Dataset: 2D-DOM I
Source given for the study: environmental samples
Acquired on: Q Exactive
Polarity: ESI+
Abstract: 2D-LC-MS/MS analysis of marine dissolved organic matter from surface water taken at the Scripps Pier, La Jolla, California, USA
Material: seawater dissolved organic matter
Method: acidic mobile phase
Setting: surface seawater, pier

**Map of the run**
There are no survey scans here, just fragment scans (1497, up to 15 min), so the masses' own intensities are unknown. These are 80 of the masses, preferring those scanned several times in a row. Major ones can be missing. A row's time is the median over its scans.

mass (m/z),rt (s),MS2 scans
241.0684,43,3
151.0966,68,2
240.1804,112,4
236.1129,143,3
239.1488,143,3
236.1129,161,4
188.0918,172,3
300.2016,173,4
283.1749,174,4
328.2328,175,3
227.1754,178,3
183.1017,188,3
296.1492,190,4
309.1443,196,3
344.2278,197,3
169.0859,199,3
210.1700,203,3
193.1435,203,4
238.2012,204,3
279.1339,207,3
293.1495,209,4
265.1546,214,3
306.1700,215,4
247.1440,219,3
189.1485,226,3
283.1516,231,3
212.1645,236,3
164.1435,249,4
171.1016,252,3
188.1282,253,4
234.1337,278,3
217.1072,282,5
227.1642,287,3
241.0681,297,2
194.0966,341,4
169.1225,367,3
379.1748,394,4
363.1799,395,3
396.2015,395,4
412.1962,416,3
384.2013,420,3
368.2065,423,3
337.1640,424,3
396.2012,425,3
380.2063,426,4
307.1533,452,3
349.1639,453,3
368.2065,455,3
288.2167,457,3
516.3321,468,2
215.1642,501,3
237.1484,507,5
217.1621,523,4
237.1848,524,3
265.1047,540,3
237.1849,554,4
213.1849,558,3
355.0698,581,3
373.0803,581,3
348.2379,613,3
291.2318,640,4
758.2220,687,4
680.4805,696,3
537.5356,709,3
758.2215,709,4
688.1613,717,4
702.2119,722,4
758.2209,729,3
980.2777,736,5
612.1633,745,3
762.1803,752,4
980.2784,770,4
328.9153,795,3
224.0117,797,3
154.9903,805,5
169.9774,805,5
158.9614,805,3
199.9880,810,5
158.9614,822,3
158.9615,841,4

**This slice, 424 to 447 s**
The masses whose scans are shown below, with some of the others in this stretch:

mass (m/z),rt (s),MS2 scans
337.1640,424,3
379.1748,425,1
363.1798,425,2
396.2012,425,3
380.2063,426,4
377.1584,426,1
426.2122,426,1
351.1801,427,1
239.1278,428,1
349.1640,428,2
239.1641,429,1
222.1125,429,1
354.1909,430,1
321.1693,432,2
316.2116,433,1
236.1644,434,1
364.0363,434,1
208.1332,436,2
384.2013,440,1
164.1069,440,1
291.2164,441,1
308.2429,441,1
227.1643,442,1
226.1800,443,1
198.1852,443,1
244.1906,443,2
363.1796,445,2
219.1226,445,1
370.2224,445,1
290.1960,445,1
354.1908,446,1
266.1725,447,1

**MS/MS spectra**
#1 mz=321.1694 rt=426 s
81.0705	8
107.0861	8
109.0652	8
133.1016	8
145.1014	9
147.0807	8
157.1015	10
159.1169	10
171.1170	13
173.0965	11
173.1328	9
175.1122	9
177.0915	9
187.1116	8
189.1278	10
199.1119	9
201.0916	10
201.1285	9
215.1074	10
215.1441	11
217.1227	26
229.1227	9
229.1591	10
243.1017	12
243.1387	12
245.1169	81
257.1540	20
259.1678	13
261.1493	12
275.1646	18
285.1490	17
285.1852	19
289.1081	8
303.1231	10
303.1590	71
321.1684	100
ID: Neutral losses: H2O to 303.1590, 2 H2O to 285.1490, CH2O2 to 275.1646, CH2O2 + H2O to 257.1540. By mass alone: 173.1328 C13H17+, 171.1170 C13H15+, 159.1169 C12H15+, 157.1015 C12H13+, 145.1014 C11H13+, 133.1016 C10H13+, 109.0652 C7H9O+, 107.0861 C8H11+, 81.0705 C6H9+. No formula scored well. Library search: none.

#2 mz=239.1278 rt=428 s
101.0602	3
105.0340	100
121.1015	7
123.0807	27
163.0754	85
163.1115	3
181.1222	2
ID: C13H19O4+; most likely C13H18O4 as [M+H]+. No structure assigned. (p = 0.96). Class: Benzene and substituted derivatives.
Peak assignments: m/z 105.0340 C7H5O+; m/z 121.1015 C9H13+; m/z 123.0807 C8H11O+; m/z 163.0754 C10H11O2+ (C3H8O2 lost)

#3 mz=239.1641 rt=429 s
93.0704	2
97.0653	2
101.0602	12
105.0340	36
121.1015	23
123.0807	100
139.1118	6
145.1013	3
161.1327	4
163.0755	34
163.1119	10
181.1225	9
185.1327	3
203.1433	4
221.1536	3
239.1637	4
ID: Ion formula C14H23O3+; adduct and structure open. (p = 1.00).
Peak assignments: m/z 101.0602 C5H9O2+; m/z 105.0340 C7H5O+; m/z 121.1015 C9H13+; m/z 123.0807 C8H11O+; m/z 139.1118 C9H15O+; m/z 163.1119 C11H15O+ (C3H8O2 lost); m/z 181.1225 C11H17O2+ (C3H6O lost); m/z 239.1637 precursor

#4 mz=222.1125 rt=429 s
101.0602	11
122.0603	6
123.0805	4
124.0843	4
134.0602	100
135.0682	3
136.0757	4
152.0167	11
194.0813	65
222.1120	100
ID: Ion formula C12H16NO3+; adduct and structure open. (p = 1.00).
Peak assignments: m/z 101.0602 C5H9O2+; m/z 122.0603 C7H8NO+; m/z 134.0602 C8H8NO+ (C4H8O2 lost); m/z 194.0813 C10H12NO3+ (C2H4 lost); m/z 222.1120 precursor

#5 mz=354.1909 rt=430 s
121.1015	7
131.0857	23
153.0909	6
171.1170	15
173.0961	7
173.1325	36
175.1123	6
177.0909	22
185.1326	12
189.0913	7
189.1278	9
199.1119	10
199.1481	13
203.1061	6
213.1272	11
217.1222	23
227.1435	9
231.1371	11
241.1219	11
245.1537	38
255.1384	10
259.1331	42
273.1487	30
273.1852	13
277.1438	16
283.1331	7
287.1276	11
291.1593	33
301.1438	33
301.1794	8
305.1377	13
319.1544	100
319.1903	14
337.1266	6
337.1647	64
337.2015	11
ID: C18H28NO6+; most likely C18H24O6 as [M+NH4]+. No structure assigned. (p = 0.99).
Peak assignments: m/z 121.1015 C9H13+; m/z 131.0857 C10H11+; m/z 153.0909 C9H13O2+; m/z 171.1170 C13H15+; m/z 173.0961 C12H13O+; m/z 173.1325 C13H17+; m/z 175.1123 C12H15O+; m/z 177.0909 C11H13O2+; m/z 185.1326 C14H17+; m/z 189.0913 C12H13O2+; m/z 189.1278 C13H17O+; m/z 199.1481 C15H19+; m/z 213.1272 C15H17O+; m/z 217.1222 C14H17O2+; m/z 227.1435 C16H19O+; m/z 241.1219 C16H17O2+; m/z 245.1537 C16H21O2+; m/z 255.1384 C17H19O2+; m/z 259.1331 C16H19O3+; m/z 273.1487 C17H21O3+; m/z 277.1438 C16H21O4+ (C2H7NO2 lost); m/z 283.1331 C18H19O3+; m/z 287.1276 C17H19O4+; m/z 291.1593 C17H23O4+ (CH5NO2 lost); m/z 301.1438 C18H21O4+ (2 H2O + NH3 lost); m/z 319.1544 C18H23O5+ (H2O + NH3 lost); m/z 337.1647 C18H25O6+ (NH3 lost)

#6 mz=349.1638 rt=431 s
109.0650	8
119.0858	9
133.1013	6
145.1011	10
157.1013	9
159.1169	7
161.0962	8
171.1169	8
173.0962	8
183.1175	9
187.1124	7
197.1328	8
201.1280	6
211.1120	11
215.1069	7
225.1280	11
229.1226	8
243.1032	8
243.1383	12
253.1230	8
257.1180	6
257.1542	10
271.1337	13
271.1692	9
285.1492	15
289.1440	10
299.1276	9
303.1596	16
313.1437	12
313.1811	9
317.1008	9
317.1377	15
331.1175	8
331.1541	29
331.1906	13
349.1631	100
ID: Neutral losses: H2O to 331.1541, CH4O to 317.1377, CH2O2 to 303.1596, CH2O2 + H2O to 285.1492. By mass alone: 171.1169 C13H15+, 159.1169 C12H15+, 157.1013 C12H13+, 145.1011 C11H13+, 133.1013 C10H13+, 119.0858 C9H11+, 109.0650 C7H9O+. No formula scored well. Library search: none.

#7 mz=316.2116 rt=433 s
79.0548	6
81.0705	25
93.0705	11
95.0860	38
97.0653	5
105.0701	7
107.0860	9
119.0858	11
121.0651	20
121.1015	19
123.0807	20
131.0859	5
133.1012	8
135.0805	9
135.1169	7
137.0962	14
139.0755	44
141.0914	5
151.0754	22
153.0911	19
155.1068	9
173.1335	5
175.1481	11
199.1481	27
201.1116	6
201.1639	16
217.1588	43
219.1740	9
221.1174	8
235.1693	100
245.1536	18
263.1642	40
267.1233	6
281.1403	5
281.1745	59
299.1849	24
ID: C16H30NO5+; most likely C16H26O5 as [M+NH4]+. No structure assigned. (p = 0.98).
Peak assignments: m/z 79.0548 C6H7+; m/z 81.0705 C6H9+; m/z 93.0705 C7H9+; m/z 95.0860 C7H11+; m/z 97.0653 C6H9O+; m/z 105.0701 C8H9+; m/z 107.0860 C8H11+; m/z 119.0858 C9H11+; m/z 121.0651 C8H9O+; m/z 121.1015 C9H13+; m/z 123.0807 C8H11O+; m/z 131.0859 C10H11+; m/z 133.1012 C10H13+; m/z 135.0805 C9H11O+; m/z 135.1169 C10H15+; m/z 137.0962 C9H13O+; m/z 139.0755 C8H11O2+; m/z 141.0914 C8H13O2+; m/z 151.0754 C9H11O2+; m/z 153.0911 C9H13O2+; m/z 155.1068 C9H15O2+; m/z 173.1335 C13H17+; m/z 175.1481 C13H19+; m/z 199.1481 C15H19+; m/z 201.1639 C15H21+; m/z 217.1588 C15H21O+; m/z 219.1740 C15H23O+; m/z 221.1174 C13H17O3+; m/z 235.1693 C15H23O2+; m/z 245.1536 C16H21O2+; m/z 263.1642 C16H23O3+ (2 H2O + NH3 lost); m/z 281.1745 C16H25O4+ (H2O + NH3 lost)

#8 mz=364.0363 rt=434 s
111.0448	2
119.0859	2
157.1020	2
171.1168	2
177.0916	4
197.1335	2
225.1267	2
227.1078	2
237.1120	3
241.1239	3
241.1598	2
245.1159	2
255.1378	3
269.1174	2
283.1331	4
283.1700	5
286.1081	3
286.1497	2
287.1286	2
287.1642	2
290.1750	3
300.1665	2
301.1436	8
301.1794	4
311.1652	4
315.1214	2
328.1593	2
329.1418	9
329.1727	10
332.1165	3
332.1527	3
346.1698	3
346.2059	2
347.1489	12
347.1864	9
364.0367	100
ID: By mass alone: 157.1020 C12H13+, 119.0859 C9H11+, 111.0448 C6H7O2+. No formula scored well. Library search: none.

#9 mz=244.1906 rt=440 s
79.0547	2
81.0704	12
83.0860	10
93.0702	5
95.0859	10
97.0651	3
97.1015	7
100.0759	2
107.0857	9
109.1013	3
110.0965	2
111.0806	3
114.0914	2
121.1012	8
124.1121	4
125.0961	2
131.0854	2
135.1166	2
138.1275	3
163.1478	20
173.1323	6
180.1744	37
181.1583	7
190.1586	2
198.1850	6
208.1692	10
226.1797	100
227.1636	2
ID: C13H26NO3+; most likely C13H25NO3 as [M+H]+. No structure assigned. (p = 0.99). Class: Fatty Acyls.
Structure candidates for C13H25NO3 [M+H]+, most likely first: 13-amino-13-oxotridecanoic acid, NC(=O)CCCCCCCCCCCC(=O)O (in silico) (0.21); other (0.79)
Peak assignments: m/z 81.0704 C6H9+; m/z 83.0860 C6H11+; m/z 93.0702 C7H9+; m/z 95.0859 C7H11+; m/z 97.1015 C7H13+; m/z 107.0857 C8H11+; m/z 121.1012 C9H13+; m/z 163.1478 C12H19+; m/z 173.1323 C13H17+; m/z 180.1744 C12H22N+ (CH2O2 + H2O lost); m/z 181.1583 C12H21O+ (CH5NO2 lost); m/z 198.1850 C12H24NO+ (CH2O2 lost); m/z 208.1692 C13H22NO+ (2 H2O lost); m/z 226.1797 C13H24NO2+ (H2O lost)

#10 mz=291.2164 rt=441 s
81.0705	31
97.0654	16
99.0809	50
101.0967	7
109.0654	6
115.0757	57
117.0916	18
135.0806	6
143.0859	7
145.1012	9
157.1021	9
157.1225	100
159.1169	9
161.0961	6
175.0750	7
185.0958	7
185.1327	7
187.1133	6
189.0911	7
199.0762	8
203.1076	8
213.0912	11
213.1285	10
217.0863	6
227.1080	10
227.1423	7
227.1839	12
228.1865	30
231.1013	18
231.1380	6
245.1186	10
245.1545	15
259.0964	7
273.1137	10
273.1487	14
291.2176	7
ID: C15H31O5+; most likely C15H30O5 as [M+H]+. No structure assigned. (p = 0.78).
Peak assignments: m/z 81.0705 C6H9+; m/z 97.0654 C6H9O+; m/z 99.0809 C6H11O+; m/z 101.0967 C6H13O+; m/z 109.0654 C7H9O+; m/z 115.0757 C6H11O2+; m/z 117.0916 C6H13O2+; m/z 135.0806 C9H11O+; m/z 143.0859 C11H11+; m/z 145.1012 C11H13+; m/z 157.1021 C12H13+; m/z 157.1225 C9H17O2+; m/z 159.1169 C12H15+; m/z 291.2176 precursor

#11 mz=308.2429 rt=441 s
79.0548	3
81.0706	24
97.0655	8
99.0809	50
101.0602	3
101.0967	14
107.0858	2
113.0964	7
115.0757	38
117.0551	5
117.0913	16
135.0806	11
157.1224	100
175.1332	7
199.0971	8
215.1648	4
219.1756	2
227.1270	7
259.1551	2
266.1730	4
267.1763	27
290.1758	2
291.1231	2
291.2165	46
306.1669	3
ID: Appears at about the same time as scan 10, and together they fit one molecule, C15H30O5, as [M+H]+ there and [M+NH4]+ here. So this ion is probably C15H34NO5+.
Peak assignments: m/z 81.0706 C6H9+; m/z 97.0655 C6H9O+; m/z 99.0809 C6H11O+; m/z 101.0967 C6H13O+; m/z 113.0964 C7H13O+; m/z 115.0757 C6H11O2+; m/z 117.0551 C5H9O3+; m/z 117.0913 C6H13O2+; m/z 135.0806 C9H11O+; m/z 157.1224 C9H17O2+; m/z 175.1332 C9H19O3+; m/z 291.2165 C15H31O5+ (NH3 lost)

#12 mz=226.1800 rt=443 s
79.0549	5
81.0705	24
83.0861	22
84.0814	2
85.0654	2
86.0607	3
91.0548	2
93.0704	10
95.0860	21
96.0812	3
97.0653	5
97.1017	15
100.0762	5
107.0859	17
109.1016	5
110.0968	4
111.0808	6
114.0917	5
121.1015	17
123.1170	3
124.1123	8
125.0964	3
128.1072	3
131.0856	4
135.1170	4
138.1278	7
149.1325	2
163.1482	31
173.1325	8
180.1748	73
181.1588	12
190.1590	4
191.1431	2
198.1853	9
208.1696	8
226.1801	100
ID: Elutes with scan 9, and together they fit one molecule, C13H25NO3, as [M+H]+ there and [M+H-H2O]+ here. So this ion is probably C13H24NO2+.
Peak assignments: m/z 79.0549 C6H7+; m/z 81.0705 C6H9+; m/z 83.0861 C6H11+; m/z 84.0814 C5H10N+; m/z 85.0654 C5H9O+; m/z 91.0548 C7H7+; m/z 93.0704 C7H9+; m/z 95.0860 C7H11+; m/z 96.0812 C6H10N+; m/z 97.0653 C6H9O+; m/z 97.1017 C7H13+; m/z 100.0762 C5H10NO+; m/z 107.0859 C8H11+; m/z 109.1016 C8H13+; m/z 110.0968 C7H12N+; m/z 111.0808 C7H11O+; m/z 114.0917 C6H12NO+; m/z 121.1015 C9H13+; m/z 123.1170 C9H15+; m/z 124.1123 C8H14N+; m/z 125.0964 C8H13O+; m/z 128.1072 C7H14NO+ (C6H10O lost); m/z 131.0856 C10H11+; m/z 135.1170 C10H15+ (C3H9NO2 lost); m/z 138.1278 C9H16N+ (C4H8O2 lost); m/z 149.1325 C11H17+ (C2H7NO2 lost); m/z 163.1482 C12H19+ (CH5NO2 lost); m/z 173.1325 C13H17+ (2 H2O + NH3 lost); m/z 180.1748 C12H22N+ (CH2O2 lost); m/z 181.1588 C12H21O+ (CH3NO lost); m/z 190.1590 C13H20N+ (2 H2O lost); m/z 191.1431 C13H19O+ (H2O + NH3 lost); m/z 208.1696 C13H22NO+ (H2O lost); m/z 226.1801 precursor

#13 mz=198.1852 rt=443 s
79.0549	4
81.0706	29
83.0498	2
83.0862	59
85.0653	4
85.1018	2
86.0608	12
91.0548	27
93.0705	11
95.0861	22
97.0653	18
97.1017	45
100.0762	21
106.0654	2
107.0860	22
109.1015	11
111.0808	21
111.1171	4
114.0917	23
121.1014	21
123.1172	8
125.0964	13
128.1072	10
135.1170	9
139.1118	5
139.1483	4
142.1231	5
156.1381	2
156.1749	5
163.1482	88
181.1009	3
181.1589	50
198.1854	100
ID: Ion formula C12H24NO+; adduct and structure open. (p = 1.00).
Peak assignments: m/z 79.0549 C6H7+; m/z 81.0706 C6H9+; m/z 83.0862 C6H11+; m/z 85.0653 C5H9O+; m/z 86.0608 C4H8NO+; m/z 91.0548 C7H7+; m/z 93.0705 C7H9+; m/z 95.0861 C7H11+; m/z 97.0653 C6H9O+; m/z 97.1017 C7H13+; m/z 100.0762 C5H10NO+ (C7H14 lost); m/z 107.0860 C8H11+; m/z 109.1015 C8H13+ (C4H11NO lost); m/z 111.0808 C7H11O+ (C5H13N lost); m/z 111.1171 C8H15+ (C4H9NO lost); m/z 114.0917 C6H12NO+ (C6H12 lost); m/z 121.1014 C9H13+; m/z 123.1172 C9H15+ (C3H9NO lost); m/z 125.0964 C8H13O+ (C4H11N lost); m/z 128.1072 C7H14NO+ (C5H10 lost); m/z 135.1170 C10H15+; m/z 139.1118 C9H15O+ (C3H9N lost); m/z 139.1483 C10H19+ (C2H5NO lost); m/z 142.1231 C8H16NO+ (C4H8 lost); m/z 156.1749 C10H22N+ (C2H2O lost); m/z 163.1482 C12H19+ (H2O + NH3 lost); m/z 181.1589 C12H21O+ (NH3 lost); m/z 198.1854 precursor

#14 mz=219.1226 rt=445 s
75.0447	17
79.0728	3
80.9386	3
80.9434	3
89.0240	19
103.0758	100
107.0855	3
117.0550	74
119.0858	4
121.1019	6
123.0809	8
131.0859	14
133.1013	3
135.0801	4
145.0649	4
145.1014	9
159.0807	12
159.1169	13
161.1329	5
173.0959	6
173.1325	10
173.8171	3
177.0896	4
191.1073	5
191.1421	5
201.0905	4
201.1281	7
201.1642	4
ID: C10H19O5+; most likely C10H18O5 as [M+H]+. No structure assigned. (p = 0.91).
Structure candidates for C10H18O5 [M+H]+, most likely first: diethyl 2-ethoxy-2-methylpropanedioate, CCOC(=O)C(C)(OCC)C(=O)OCC (0.07); ethyl 4,4-diethoxy-2-oxobutanoate, CCOC(=O)C(=O)CC(OCC)OCC (0.07); ethyl 4,4-diethoxy-3-oxobutanoate, CCOC(=O)CC(=O)C(OCC)OCC (0.04); other (0.82)
Peak assignments: m/z 75.0447 C3H7O2+; m/z 89.0240 C3H5O3+; m/z 103.0758 C5H11O2+; m/z 117.0550 C5H9O3+; m/z 119.0858 C9H11+; m/z 121.1019 C9H13+; m/z 123.0809 C8H11O+

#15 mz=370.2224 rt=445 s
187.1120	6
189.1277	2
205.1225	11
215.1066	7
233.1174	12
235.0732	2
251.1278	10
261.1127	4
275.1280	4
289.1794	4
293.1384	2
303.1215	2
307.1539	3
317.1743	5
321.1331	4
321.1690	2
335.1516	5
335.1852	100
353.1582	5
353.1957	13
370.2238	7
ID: C19H32NO6+; most likely C19H28O6 as [M+NH4]+. No structure assigned. (p = 0.98).
Peak assignments: m/z 187.1120 C13H15O+; m/z 205.1225 C13H17O2+; m/z 251.1278 C14H19O4+; m/z 335.1852 C19H27O5+ (H2O + NH3 lost); m/z 353.1957 C19H29O6+ (NH3 lost); m/z 370.2238 precursor

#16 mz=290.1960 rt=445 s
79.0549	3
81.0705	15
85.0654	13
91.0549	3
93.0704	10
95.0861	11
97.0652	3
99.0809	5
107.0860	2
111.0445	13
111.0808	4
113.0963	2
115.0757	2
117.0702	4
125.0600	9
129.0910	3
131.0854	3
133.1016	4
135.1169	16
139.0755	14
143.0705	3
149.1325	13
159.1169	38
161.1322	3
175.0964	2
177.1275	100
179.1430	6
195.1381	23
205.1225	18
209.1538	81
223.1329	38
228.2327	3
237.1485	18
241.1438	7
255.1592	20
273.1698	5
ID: Ion formula C14H28NO5+; adduct and structure open. (p = 1.00).
Peak assignments: m/z 81.0705 C6H9+; m/z 85.0654 C5H9O+; m/z 93.0704 C7H9+; m/z 95.0861 C7H11+; m/z 99.0809 C6H11O+; m/z 111.0445 C6H7O2+; m/z 111.0808 C7H11O+; m/z 125.0600 C7H9O2+; m/z 133.1016 C10H13+; m/z 135.1169 C10H15+; m/z 139.0755 C8H11O2+; m/z 149.1325 C11H17+; m/z 159.1169 C12H15+; m/z 177.1275 C12H17O+; m/z 179.1430 C12H19O+; m/z 195.1381 C12H19O2+; m/z 205.1225 C13H17O2+; m/z 209.1538 C13H21O2+; m/z 223.1329 C13H19O3+; m/z 237.1485 C14H21O3+ (2 H2O + NH3 lost); m/z 241.1438 C13H21O4+; m/z 255.1592 C14H23O4+ (H2O + NH3 lost); m/z 273.1698 C14H25O5+ (NH3 lost)

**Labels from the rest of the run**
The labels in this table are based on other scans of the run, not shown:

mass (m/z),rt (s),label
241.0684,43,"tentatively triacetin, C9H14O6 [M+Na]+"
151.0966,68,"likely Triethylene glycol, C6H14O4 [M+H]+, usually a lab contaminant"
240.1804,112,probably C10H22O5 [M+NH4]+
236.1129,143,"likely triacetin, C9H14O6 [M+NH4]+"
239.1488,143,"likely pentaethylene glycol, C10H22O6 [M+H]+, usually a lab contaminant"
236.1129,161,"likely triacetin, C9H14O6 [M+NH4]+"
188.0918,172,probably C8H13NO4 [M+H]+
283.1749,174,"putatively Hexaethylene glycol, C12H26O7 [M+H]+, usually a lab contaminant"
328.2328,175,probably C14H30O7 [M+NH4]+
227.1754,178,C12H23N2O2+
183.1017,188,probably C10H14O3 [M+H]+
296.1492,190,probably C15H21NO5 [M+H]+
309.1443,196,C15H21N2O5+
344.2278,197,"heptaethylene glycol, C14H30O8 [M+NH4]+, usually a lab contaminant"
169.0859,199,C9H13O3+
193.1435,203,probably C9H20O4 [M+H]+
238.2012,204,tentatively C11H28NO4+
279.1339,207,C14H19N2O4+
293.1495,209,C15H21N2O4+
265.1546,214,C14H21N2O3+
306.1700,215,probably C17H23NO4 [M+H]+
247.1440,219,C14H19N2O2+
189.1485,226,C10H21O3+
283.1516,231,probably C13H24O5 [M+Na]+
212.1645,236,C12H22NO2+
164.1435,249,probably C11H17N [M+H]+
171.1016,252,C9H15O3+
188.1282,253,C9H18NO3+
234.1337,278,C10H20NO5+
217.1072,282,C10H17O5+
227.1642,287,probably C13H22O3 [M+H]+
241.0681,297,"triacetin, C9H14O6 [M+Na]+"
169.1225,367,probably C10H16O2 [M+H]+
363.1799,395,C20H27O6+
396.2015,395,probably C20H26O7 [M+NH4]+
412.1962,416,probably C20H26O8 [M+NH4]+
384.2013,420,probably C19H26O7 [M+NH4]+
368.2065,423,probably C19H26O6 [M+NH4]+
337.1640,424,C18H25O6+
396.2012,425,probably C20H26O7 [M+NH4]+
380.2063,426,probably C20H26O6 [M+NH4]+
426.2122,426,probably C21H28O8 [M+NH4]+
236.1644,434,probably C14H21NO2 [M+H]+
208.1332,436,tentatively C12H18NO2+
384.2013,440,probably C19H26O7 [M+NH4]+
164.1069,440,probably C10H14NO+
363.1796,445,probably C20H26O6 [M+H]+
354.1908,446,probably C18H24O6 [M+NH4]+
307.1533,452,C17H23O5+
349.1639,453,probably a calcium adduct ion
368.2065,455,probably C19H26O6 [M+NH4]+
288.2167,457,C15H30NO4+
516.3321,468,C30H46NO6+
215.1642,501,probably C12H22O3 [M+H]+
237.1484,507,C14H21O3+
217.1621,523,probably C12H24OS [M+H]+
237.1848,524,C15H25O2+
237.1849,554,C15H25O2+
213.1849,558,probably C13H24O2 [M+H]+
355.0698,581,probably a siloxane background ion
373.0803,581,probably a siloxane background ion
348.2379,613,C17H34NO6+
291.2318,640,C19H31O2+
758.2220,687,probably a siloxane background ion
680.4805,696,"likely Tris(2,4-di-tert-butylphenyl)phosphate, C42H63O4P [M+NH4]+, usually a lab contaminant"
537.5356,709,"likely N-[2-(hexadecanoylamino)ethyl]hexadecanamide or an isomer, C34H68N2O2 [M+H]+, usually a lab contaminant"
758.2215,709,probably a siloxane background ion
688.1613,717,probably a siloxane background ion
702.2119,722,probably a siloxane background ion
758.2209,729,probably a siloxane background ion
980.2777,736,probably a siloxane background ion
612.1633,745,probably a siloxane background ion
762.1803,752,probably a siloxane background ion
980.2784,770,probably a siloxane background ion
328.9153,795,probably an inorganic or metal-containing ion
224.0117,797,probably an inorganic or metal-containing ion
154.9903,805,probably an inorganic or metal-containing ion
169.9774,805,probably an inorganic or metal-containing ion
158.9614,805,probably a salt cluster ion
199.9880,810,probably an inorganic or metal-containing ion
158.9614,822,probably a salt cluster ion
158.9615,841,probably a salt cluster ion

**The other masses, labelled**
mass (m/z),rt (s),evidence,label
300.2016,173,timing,"probably [M+NH4]+ of the molecule that gives 283.1749 (putatively Hexaethylene glycol), usually a lab contaminant"
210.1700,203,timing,probably [M+NH4]+ of the molecule that gives 193.1435 (C9H20O4)
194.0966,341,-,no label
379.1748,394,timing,probably [M+H]+ of the molecule that gives 396.2015 (C20H26O7)
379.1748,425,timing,probably [M+H]+ of the molecule that gives 396.2012 (C20H26O7)
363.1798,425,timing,probably [M+H]+ of the molecule that gives 380.2063 (C20H26O6)
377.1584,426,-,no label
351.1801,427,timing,probably [M+H]+ of the molecule that gives 368.2065 (C19H26O6)
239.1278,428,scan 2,probably C13H18O4 [M+H]+
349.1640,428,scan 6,no label
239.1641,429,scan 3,C14H23O3+
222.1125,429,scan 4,C12H16NO3+
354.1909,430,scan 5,probably C18H24O6 [M+NH4]+
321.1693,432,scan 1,no label
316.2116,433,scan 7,probably C16H26O5 [M+NH4]+
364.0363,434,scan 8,no label
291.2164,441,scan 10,probably C15H30O5 [M+H]+
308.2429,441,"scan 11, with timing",probably [M+NH4]+ of the molecule that gives 291.2164 (C15H30O5)
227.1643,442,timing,probably [M+H-NH3]+ of the molecule that gives 244.1906 (C13H25NO3)
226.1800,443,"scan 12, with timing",probably [M+H-H2O]+ of the molecule that gives 244.1906 (C13H25NO3)
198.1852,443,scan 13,C12H24NO+
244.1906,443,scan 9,probably C13H25NO3 [M+H]+
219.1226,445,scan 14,probably C10H18O5 [M+H]+
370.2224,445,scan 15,probably C19H28O6 [M+NH4]+
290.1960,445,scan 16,C14H28NO5+
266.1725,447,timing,probably [M+Na]+ of the molecule that gives 244.1906 (C13H25NO3)
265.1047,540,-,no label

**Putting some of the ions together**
- At 174 s, 2 masses probably come from one molecule, putatively Hexaethylene glycol (C12H26O7), usually a lab contaminant: 283.1749 [M+H]+ and 300.2016 [M+NH4]+.
- At 203 s, 2 masses probably come from one molecule, C9H20O4: 193.1435 [M+H]+ and 210.1700 [M+NH4]+.
- At 395 s, 2 masses probably come from one molecule, C20H26O7: 396.2015 [M+NH4]+ and 379.1748 [M+H]+.
- At 423 s, 2 masses probably come from one molecule, C19H26O6: 368.2065 [M+NH4]+ and 351.1801 [M+H]+.
- At 425 s, 2 masses probably come from one molecule, C20H26O7: 396.2012 [M+NH4]+ and 379.1748 [M+H]+.
- At 426 s, 2 masses probably come from one molecule, C20H26O6: 380.2063 [M+NH4]+ and 363.1798 [M+H]+.
- At 441 s, 2 masses probably come from one molecule, C15H30O5: 291.2164 [M+H]+ and 308.2429 [M+NH4]+.
- At 443 s, 4 masses probably come from one molecule, C13H25NO3: 244.1906 [M+H]+, 266.1725 [M+Na]+, 226.1800 [M+H-H2O]+ and 227.1643 [M+H-NH3]+.